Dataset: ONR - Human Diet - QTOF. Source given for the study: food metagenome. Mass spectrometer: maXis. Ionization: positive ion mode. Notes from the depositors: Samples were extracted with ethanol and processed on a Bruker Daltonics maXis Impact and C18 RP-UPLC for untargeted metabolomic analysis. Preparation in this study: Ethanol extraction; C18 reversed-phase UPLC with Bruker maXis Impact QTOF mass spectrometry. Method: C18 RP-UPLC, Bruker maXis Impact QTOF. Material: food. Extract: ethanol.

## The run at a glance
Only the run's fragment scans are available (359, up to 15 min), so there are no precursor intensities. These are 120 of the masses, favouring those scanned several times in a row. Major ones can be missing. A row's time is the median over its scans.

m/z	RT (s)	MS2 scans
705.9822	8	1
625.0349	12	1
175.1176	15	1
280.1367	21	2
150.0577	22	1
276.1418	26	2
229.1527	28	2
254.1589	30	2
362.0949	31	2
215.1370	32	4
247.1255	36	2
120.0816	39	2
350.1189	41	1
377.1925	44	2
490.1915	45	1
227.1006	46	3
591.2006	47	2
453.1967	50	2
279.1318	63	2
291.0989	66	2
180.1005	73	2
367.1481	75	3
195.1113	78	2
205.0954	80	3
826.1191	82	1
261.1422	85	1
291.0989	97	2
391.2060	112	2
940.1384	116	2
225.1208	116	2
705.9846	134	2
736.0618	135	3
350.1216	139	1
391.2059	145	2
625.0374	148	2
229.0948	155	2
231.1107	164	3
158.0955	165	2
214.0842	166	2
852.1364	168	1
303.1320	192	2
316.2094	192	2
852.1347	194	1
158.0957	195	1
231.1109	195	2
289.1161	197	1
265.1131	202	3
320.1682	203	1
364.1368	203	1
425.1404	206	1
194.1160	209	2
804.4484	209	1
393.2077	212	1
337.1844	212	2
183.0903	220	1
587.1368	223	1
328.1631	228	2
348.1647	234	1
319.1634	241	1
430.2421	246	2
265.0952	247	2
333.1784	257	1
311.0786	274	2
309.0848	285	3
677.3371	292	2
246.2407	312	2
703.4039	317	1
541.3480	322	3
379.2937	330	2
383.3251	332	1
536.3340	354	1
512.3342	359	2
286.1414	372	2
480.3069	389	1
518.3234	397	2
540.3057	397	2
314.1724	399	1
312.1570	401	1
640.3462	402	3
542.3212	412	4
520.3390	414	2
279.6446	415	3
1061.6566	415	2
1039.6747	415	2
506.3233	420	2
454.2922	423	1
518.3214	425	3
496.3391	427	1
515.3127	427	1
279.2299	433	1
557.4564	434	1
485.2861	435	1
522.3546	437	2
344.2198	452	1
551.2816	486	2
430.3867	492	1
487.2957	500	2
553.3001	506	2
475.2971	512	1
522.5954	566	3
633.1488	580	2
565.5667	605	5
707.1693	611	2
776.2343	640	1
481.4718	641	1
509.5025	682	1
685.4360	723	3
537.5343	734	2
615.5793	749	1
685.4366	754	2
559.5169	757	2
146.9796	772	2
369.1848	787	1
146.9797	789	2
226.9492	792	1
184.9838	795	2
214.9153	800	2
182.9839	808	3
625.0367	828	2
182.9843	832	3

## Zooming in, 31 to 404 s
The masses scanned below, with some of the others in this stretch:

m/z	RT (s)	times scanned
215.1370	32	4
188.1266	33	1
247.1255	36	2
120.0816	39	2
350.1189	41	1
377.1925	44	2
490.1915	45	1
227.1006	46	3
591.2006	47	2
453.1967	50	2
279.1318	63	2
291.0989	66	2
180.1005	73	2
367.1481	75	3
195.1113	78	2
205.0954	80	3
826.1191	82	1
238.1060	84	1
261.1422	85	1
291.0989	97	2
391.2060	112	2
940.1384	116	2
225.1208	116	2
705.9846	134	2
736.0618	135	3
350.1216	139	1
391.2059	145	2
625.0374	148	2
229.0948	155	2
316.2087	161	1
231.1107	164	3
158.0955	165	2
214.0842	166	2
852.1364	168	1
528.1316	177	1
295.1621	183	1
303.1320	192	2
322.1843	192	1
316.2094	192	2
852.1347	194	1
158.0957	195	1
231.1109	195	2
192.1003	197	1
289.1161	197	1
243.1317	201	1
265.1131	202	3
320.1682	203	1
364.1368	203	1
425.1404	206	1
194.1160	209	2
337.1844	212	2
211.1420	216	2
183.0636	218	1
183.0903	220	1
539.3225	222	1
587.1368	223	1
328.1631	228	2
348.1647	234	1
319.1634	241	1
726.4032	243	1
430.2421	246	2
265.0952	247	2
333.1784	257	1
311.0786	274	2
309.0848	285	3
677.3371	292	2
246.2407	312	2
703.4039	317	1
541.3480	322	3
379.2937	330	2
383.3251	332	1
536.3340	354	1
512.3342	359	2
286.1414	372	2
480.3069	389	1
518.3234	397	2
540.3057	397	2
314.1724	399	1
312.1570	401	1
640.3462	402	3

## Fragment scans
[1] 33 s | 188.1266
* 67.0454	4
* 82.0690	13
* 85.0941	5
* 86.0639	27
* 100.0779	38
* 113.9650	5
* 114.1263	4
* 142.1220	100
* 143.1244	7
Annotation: Ion C9H18NO3+, likely [M+H]+ of C9H17NO3; structure open. Class: Carboxylic acids and derivatives. A better scan would help confirm this.
Possible structures for C9H17NO3 [M+H]+ (probability): 0.07 1-butyl-4-hydroxypyrrolidine-2-carboxylic acid, CCCCN1CC(O)CC1C(=O)O; 0.07 4-methyl-2-(2-oxopropylamino)pentanoic acid, CC(=O)CNC(CC(C)C)C(=O)O; 0.05 4-hydroxy-1-(2-methylpropyl)pyrrolidine-2-carboxylic acid, CC(C)CN1CC(O)CC1C(=O)O; 0.81 something else

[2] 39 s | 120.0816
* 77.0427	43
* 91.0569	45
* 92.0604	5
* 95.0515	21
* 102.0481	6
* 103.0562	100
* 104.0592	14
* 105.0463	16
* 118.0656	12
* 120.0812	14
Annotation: Neutral losses: NH3 to 103.0562. Fragments with one fitting formula: 118.0656 C8H8N+.

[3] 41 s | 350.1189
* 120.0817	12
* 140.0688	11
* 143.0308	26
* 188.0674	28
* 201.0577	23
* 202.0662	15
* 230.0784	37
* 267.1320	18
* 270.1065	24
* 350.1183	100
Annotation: Ion C15H21NNaO7+, likely [M+Na]+ of C15H21NO7; structure open. A better scan would help confirm this.

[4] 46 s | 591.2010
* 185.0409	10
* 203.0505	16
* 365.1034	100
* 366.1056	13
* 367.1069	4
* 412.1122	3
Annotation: Formula candidates: C24H35N2O15+, score 0.08.

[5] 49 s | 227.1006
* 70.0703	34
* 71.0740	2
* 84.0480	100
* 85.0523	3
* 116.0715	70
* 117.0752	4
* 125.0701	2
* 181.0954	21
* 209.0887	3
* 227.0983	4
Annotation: Composition C10H15N2O4+; not identified further. Much of the strong signal is not assigned to this ion.

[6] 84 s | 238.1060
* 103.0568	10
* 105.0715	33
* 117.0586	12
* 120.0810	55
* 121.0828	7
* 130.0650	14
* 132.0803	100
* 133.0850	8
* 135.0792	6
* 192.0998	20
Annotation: Fragments: 132.0803 C9H10N+, 120.0810 C8H10N+, 105.0715 C8H9+. Tentatively 2-[(2-methoxyacetyl)amino]-3-phenylpropanoic acid, COCC(=O)NC(Cc1ccccc1)C(=O)O or a related isomer (C12H15NO4, [M+H]+). Class: Carboxylic acids and derivatives.
Possible structures for C12H15NO4 [M+H]+ (probability): 0.34 2-[(2-methoxyacetyl)amino]-3-phenylpropanoic acid, COCC(=O)NC(Cc1ccccc1)C(=O)O; 0.05 N-lactoyl-phenylalanine, CC(O)C(=O)NC(Cc1ccccc1)C(=O)O; 0.61 something else

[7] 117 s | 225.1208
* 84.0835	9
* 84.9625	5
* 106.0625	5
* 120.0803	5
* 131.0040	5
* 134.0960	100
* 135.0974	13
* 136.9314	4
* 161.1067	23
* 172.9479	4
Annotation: Ion formula probably C11H17N2O3+.

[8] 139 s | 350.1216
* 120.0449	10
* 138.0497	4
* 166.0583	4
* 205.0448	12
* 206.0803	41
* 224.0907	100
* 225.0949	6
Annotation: Assigned product ions: 224.0907 C11H14NO4+, 206.0803 C11H12NO3+, 120.0449 C7H6NO+. Ion C17H20NO7+, likely [M+H]+ of C17H19NO7; structure open.

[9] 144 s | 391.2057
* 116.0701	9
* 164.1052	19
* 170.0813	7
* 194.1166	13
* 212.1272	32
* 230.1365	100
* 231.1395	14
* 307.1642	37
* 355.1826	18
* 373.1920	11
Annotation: Ion C17H31N2O8+, likely [M+H]+ of C17H30N2O8; structure open. Class: Carboxylic acids and derivatives.
Possible structures for C17H30N2O8 [M+H]+ (probability): 0.17 CC(C)CC(NCC(=O)C(O)C(O)C(O)CO)C(=O)N1CCCC1C(=O)O (in silico); 0.03 CCC(C)C(NCC(=O)C(O)C(O)C(O)CO)C(=O)N1CCCC1C(=O)O (in silico); 0.80 something else

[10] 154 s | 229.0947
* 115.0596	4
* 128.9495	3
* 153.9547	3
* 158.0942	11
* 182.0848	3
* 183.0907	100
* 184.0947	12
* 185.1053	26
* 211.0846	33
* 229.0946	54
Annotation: Ion C13H13N2O2+, likely [M+H]+ of C13H12N2O2; structure open.

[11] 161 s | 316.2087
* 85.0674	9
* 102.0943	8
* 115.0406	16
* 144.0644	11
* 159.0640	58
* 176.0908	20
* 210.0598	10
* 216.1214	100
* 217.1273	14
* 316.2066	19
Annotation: [M+H]+ of C16H29NO5; best candidate, uncertain: COC(=O)CCC(=O)OCCN1C(C)(C)CC(O)CC1(C)C.
Possible structures for C16H29NO5 [M+H]+ (probability): 0.63 COC(=O)CCC(=O)OCCN1C(C)(C)CC(O)CC1(C)C; 0.06 C=C(CC(=O)OC)OOCCN1C(C)(C)CC(O)CC1(C)C; 0.03 COC(=O)CCC(=O)OCCN1C(C)(C)CCC(O)C1(C)C; 0.28 something else

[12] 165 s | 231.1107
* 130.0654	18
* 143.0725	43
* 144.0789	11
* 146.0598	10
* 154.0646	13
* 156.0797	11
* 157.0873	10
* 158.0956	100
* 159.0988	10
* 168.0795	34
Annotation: C13H14N2O2, seen as [M+H]+. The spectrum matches Tetrahydroharman-3-carboxylic acid, c1ccc2[nH]c3c(c2c1)CC(C(=O)O)NC3C (MSI level 2). Class: Alkaloids and derivatives > Harmala alkaloids.

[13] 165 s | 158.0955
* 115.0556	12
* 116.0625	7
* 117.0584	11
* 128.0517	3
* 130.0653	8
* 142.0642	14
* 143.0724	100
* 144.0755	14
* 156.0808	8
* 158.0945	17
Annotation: Composition C11H12N+; not identified further. May be an in-source fragment.

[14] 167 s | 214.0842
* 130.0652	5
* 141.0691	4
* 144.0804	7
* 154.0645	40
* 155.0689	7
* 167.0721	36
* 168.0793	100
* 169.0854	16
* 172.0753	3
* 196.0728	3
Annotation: Elutes with scan 12, and together they fit one molecule, C13H14N2O2, as [M+H]+ there and [M+H-NH3]+ here. The ion is then C13H12NO2+.

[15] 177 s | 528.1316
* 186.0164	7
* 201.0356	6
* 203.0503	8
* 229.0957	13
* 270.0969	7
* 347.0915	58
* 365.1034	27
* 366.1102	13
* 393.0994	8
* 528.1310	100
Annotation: Formula candidates: C22H26NO14+, score 0.56.

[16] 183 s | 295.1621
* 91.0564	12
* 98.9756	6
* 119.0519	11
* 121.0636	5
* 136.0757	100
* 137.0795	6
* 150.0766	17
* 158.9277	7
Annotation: [M+H]+ of C15H22N2O4: H-Tyr-Leu-OH, CC(C)CC(NC(=O)C(N)Cc1ccc(O)cc1)C(=O)O, or an isomer much like it. Class: Carboxylic acids and derivatives.
Possible structures for C15H22N2O4 [M+H]+ (probability): 0.40 H-Tyr-Leu-OH, CC(C)CC(NC(=O)C(N)Cc1ccc(O)cc1)C(=O)O; 0.09 H-Tyr-Ile-OH, CCC(C)C(NC(=O)C(N)Cc1ccc(O)cc1)C(=O)O; 0.51 something else

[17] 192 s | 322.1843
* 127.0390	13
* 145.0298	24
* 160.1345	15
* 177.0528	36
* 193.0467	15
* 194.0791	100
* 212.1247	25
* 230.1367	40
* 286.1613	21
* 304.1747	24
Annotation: Ion C14H28NO7+, likely [M+H]+ of C14H27NO7; structure open. A better scan would help confirm this.

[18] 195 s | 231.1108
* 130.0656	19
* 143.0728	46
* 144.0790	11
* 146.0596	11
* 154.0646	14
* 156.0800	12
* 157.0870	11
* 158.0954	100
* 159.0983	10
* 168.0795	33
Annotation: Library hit: Tetrahydroharman-3-carboxylic acid; C13H14N2O2; [M+H]+; CC1NC(C(=O)O)Cc2c1[nH]c1ccccc21. Stereochemistry is not determined. Belongs to Alkaloids and derivatives > Harmala alkaloids.

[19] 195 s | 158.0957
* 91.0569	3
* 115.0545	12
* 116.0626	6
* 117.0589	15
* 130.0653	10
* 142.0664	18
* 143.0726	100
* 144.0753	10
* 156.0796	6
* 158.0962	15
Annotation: Composition C11H12N+; not identified further. May be an in-source fragment.

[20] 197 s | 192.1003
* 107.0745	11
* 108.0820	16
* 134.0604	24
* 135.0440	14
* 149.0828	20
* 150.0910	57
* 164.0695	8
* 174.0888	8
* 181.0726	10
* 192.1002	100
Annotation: Composition C11H14NO2+; not identified further. Class: Pyridines and derivatives.

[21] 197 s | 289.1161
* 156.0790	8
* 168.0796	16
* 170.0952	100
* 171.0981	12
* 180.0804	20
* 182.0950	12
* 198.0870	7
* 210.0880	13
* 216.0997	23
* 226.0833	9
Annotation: Assigned product ions: 216.0997 C13H14NO2+, 182.0950 C13H12N+, 180.0804 C13H10N+, 170.0952 C12H12N+, 168.0796 C12H10N+, 156.0790 C11H10N+. Ion C15H17N2O4+, likely [M+H]+ of C15H16N2O4; structure open.
Possible structures for C15H16N2O4 [M+H]+ (probability): 0.49 O=C(O)CCC1NC(C(=O)O)Cc2c1[nH]c1ccccc21; 0.09 O=C(O)CCC1(C(=O)O)NCCc2c1[nH]c1ccccc21; 0.42 something else

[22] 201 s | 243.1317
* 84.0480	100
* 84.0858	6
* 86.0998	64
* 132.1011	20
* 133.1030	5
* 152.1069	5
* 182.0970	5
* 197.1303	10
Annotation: Composition C11H19N2O4+; not identified further. A better scan would help confirm this. Much of the strong signal is not assigned to this ion.

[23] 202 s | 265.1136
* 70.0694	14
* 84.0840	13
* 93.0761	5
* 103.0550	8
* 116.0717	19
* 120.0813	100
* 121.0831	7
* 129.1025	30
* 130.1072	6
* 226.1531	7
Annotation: Composition C11H18N2NaO4+; not identified further. Class: Carboxylic acids and derivatives. This ion alone may not settle the call.

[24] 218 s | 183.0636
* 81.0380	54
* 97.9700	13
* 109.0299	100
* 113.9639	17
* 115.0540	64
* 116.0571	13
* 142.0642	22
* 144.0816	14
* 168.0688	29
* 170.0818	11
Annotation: Ion C9H11O4+, likely [M+H]+ of C9H10O4; structure open.

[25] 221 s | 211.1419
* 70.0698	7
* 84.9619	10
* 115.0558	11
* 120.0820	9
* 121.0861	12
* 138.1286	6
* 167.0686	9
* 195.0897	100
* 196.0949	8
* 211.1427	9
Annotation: Composition C11H19N2O2+; not identified further. A better scan would help confirm this. Much of the strong signal is not assigned to this ion.

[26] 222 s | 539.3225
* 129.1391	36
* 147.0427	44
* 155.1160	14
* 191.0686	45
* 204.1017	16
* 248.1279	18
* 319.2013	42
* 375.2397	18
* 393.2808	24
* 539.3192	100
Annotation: Ion C30H43N4O5+, likely [M+H]+ of C30H42N4O5; structure open.
Possible structures for C30H42N4O5 [M+H]+ (probability): 0.13 COc1ccc(C=CC(=O)N2CCCCNCCCNC(c3ccc(O)cc3)CC(=O)NCCC2)cc1OC (in silico); 0.87 something else

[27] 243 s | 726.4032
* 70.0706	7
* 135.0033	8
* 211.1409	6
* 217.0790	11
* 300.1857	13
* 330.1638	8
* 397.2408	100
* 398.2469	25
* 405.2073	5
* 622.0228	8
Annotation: No annotation.

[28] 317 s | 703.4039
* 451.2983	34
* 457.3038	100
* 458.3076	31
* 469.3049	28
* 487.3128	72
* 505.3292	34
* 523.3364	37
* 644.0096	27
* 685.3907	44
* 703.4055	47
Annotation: Formula candidates: C40H55N4O7+, score 0.11.

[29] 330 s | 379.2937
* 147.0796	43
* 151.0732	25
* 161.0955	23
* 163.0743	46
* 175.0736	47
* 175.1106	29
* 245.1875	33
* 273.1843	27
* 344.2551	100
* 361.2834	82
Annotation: Ion formula probably C22H39N2O3+.

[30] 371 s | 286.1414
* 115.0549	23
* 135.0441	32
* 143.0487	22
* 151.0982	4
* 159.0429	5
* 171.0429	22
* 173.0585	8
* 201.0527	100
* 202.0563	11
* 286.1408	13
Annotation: Assigned product ions: 201.0527 C12H9O3+, 173.0585 C11H9O2+, 171.0429 C11H7O2+, 143.0487 C10H7O+, 135.0441 C8H7O2+, 115.0549 C9H7+. Putatively Piperine (C17H19NO3, [M+H]+): C(=CC=Cc1ccc2c(c1)OCO2)C(=O)N1CCCCC1. Belongs to Alkaloids and derivatives.

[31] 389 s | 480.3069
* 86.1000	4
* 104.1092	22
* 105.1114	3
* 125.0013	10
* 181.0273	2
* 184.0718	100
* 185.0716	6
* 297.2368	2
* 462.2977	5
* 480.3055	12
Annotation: A weak lead: LPC 15:1, C23H46NO7P, [M+H]+.

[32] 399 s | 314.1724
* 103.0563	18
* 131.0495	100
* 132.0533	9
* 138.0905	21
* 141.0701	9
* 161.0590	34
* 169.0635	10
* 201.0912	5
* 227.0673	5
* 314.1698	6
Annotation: Composition C19H24NO3+; not identified further. Class: Benzodioxoles.

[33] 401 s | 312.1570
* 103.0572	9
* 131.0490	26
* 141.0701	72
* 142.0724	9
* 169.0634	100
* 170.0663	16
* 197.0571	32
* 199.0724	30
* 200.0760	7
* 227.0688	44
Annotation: Composition C19H22NO3+; not identified further. Class: Benzodioxoles.

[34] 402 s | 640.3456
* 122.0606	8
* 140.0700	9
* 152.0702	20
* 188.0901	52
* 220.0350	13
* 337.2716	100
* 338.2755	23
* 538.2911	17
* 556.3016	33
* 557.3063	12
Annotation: Fragments: 337.2716 C21H37O3+, 188.0901 C8H14NO4+. Ion C29H55NO12P+, likely [M+H]+ of C29H54NO12P; structure open. Class: Glycerophospholipids.
Possible structures for C29H54NO12P [M+H]+ (probability): 0.44 CCCCCC=CCC=CCCCCCCCC(=O)OCC(O)COP(=O)(O)OCCNCC1(O)OCC(O)C(O)C1O; 0.27 CCCCCC=CCC=CCCCCCCCC(=O)OC(CO)COP(=O)(O)OCCNCC1(O)OCC(O)C(O)C1O; 0.06 Hexosyl LPE 18:2, CCCCCC=CCC=CCCCCCCCC(=O)OC(CO)COP(=O)(O)OCCNC1OC(CO)C(O)C(O)C1O; 0.23 something else

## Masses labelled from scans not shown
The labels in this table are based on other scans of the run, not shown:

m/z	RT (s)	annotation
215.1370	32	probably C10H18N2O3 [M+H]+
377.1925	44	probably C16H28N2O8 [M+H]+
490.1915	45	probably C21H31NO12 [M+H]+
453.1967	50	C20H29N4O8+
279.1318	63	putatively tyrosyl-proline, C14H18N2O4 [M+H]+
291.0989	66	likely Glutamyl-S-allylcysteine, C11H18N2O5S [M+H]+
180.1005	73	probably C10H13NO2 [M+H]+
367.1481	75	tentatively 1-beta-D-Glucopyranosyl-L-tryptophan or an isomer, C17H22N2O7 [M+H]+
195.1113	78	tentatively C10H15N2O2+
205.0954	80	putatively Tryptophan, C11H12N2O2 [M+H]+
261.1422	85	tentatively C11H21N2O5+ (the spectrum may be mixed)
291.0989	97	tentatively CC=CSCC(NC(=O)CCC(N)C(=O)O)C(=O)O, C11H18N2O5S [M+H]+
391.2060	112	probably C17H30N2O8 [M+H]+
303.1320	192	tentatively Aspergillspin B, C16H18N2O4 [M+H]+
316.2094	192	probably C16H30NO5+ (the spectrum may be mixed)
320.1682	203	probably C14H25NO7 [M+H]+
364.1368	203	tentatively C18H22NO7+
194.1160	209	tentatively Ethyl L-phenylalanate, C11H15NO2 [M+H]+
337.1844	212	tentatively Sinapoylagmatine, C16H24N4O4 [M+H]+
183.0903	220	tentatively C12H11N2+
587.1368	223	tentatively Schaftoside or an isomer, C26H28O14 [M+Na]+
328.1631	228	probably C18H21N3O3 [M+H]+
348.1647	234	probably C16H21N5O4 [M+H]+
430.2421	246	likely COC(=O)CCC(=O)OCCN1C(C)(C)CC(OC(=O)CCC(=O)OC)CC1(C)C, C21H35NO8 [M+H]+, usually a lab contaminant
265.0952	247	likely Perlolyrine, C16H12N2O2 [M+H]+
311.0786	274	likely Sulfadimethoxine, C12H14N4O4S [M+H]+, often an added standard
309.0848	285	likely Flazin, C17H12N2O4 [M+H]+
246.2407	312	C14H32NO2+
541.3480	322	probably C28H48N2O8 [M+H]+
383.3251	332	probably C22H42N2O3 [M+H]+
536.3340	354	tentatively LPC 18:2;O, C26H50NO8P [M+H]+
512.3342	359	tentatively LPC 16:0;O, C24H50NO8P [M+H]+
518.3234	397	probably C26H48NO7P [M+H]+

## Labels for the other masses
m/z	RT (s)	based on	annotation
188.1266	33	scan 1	probably C9H17NO3 [M+H]+
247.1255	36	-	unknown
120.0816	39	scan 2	unknown
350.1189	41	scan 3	probably C15H21NO7 [M+Na]+
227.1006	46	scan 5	probably C10H15N2O4+ (the spectrum may be mixed)
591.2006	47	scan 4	unknown
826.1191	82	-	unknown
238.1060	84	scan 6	tentatively 2-[(2-methoxyacetyl)amino]-3-phenylpropanoic acid or an isomer, C12H15NO4 [M+H]+
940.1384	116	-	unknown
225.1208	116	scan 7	tentatively C11H17N2O3+
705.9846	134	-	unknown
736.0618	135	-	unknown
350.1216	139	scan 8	probably C17H19NO7 [M+H]+
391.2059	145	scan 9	probably C17H30N2O8 [M+H]+
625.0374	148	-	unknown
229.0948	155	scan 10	probably C13H12N2O2 [M+H]+
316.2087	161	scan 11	tentatively COC(=O)CCC(=O)OCCN1C(C)(C)CC(O)CC1(C)C, C16H29NO5 [M+H]+, usually a lab contaminant
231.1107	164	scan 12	putatively Tetrahydroharman-3-carboxylic acid, C13H14N2O2 [M+H]+
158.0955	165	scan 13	C11H12N+
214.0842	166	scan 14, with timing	probably [M+H-NH3]+ of the molecule that gives 231.1107 (putatively Tetrahydroharman-3-carboxylic acid)
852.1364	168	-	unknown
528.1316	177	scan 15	unknown
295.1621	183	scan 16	H-Tyr-Leu-OH or an isomer, C15H22N2O4 [M+H]+
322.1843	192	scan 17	probably C14H27NO7 [M+H]+
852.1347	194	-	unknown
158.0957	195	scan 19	C11H12N+
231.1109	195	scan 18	putatively Tetrahydroharman-3-carboxylic acid, C13H14N2O2 [M+H]+
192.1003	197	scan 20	C11H14NO2+
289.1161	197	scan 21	probably C15H16N2O4 [M+H]+
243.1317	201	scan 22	probably C11H19N2O4+ (the spectrum may be mixed)
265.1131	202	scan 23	probably C11H18N2NaO4+
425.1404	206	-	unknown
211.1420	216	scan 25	probably C11H19N2O2+ (the spectrum may be mixed)
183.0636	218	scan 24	probably C9H10O4 [M+H]+
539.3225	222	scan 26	probably C30H42N4O5 [M+H]+
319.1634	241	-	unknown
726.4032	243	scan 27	unknown
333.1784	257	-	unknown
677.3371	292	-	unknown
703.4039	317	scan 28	unknown
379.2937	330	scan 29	tentatively C22H39N2O3+
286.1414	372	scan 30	putatively Piperine, C17H19NO3 [M+H]+
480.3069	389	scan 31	tentatively LPC 15:1, C23H46NO7P [M+H]+
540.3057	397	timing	probably [M+Na]+ of the molecule that gives 518.3234 (C26H48NO7P)
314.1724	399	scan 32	C19H24NO3+
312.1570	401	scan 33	C19H22NO3+
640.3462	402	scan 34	probably C29H54NO12P [M+H]+

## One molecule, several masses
- At 164 s, 2 masses probably come from one molecule, putatively Tetrahydroharman-3-carboxylic acid (C13H14N2O2): 231.1107 [M+H]+ and 214.0842 [M+H-NH3]+.
- At 397 s, 2 masses probably come from one molecule, C26H48NO7P: 518.3234 [M+H]+ and 540.3057 [M+Na]+.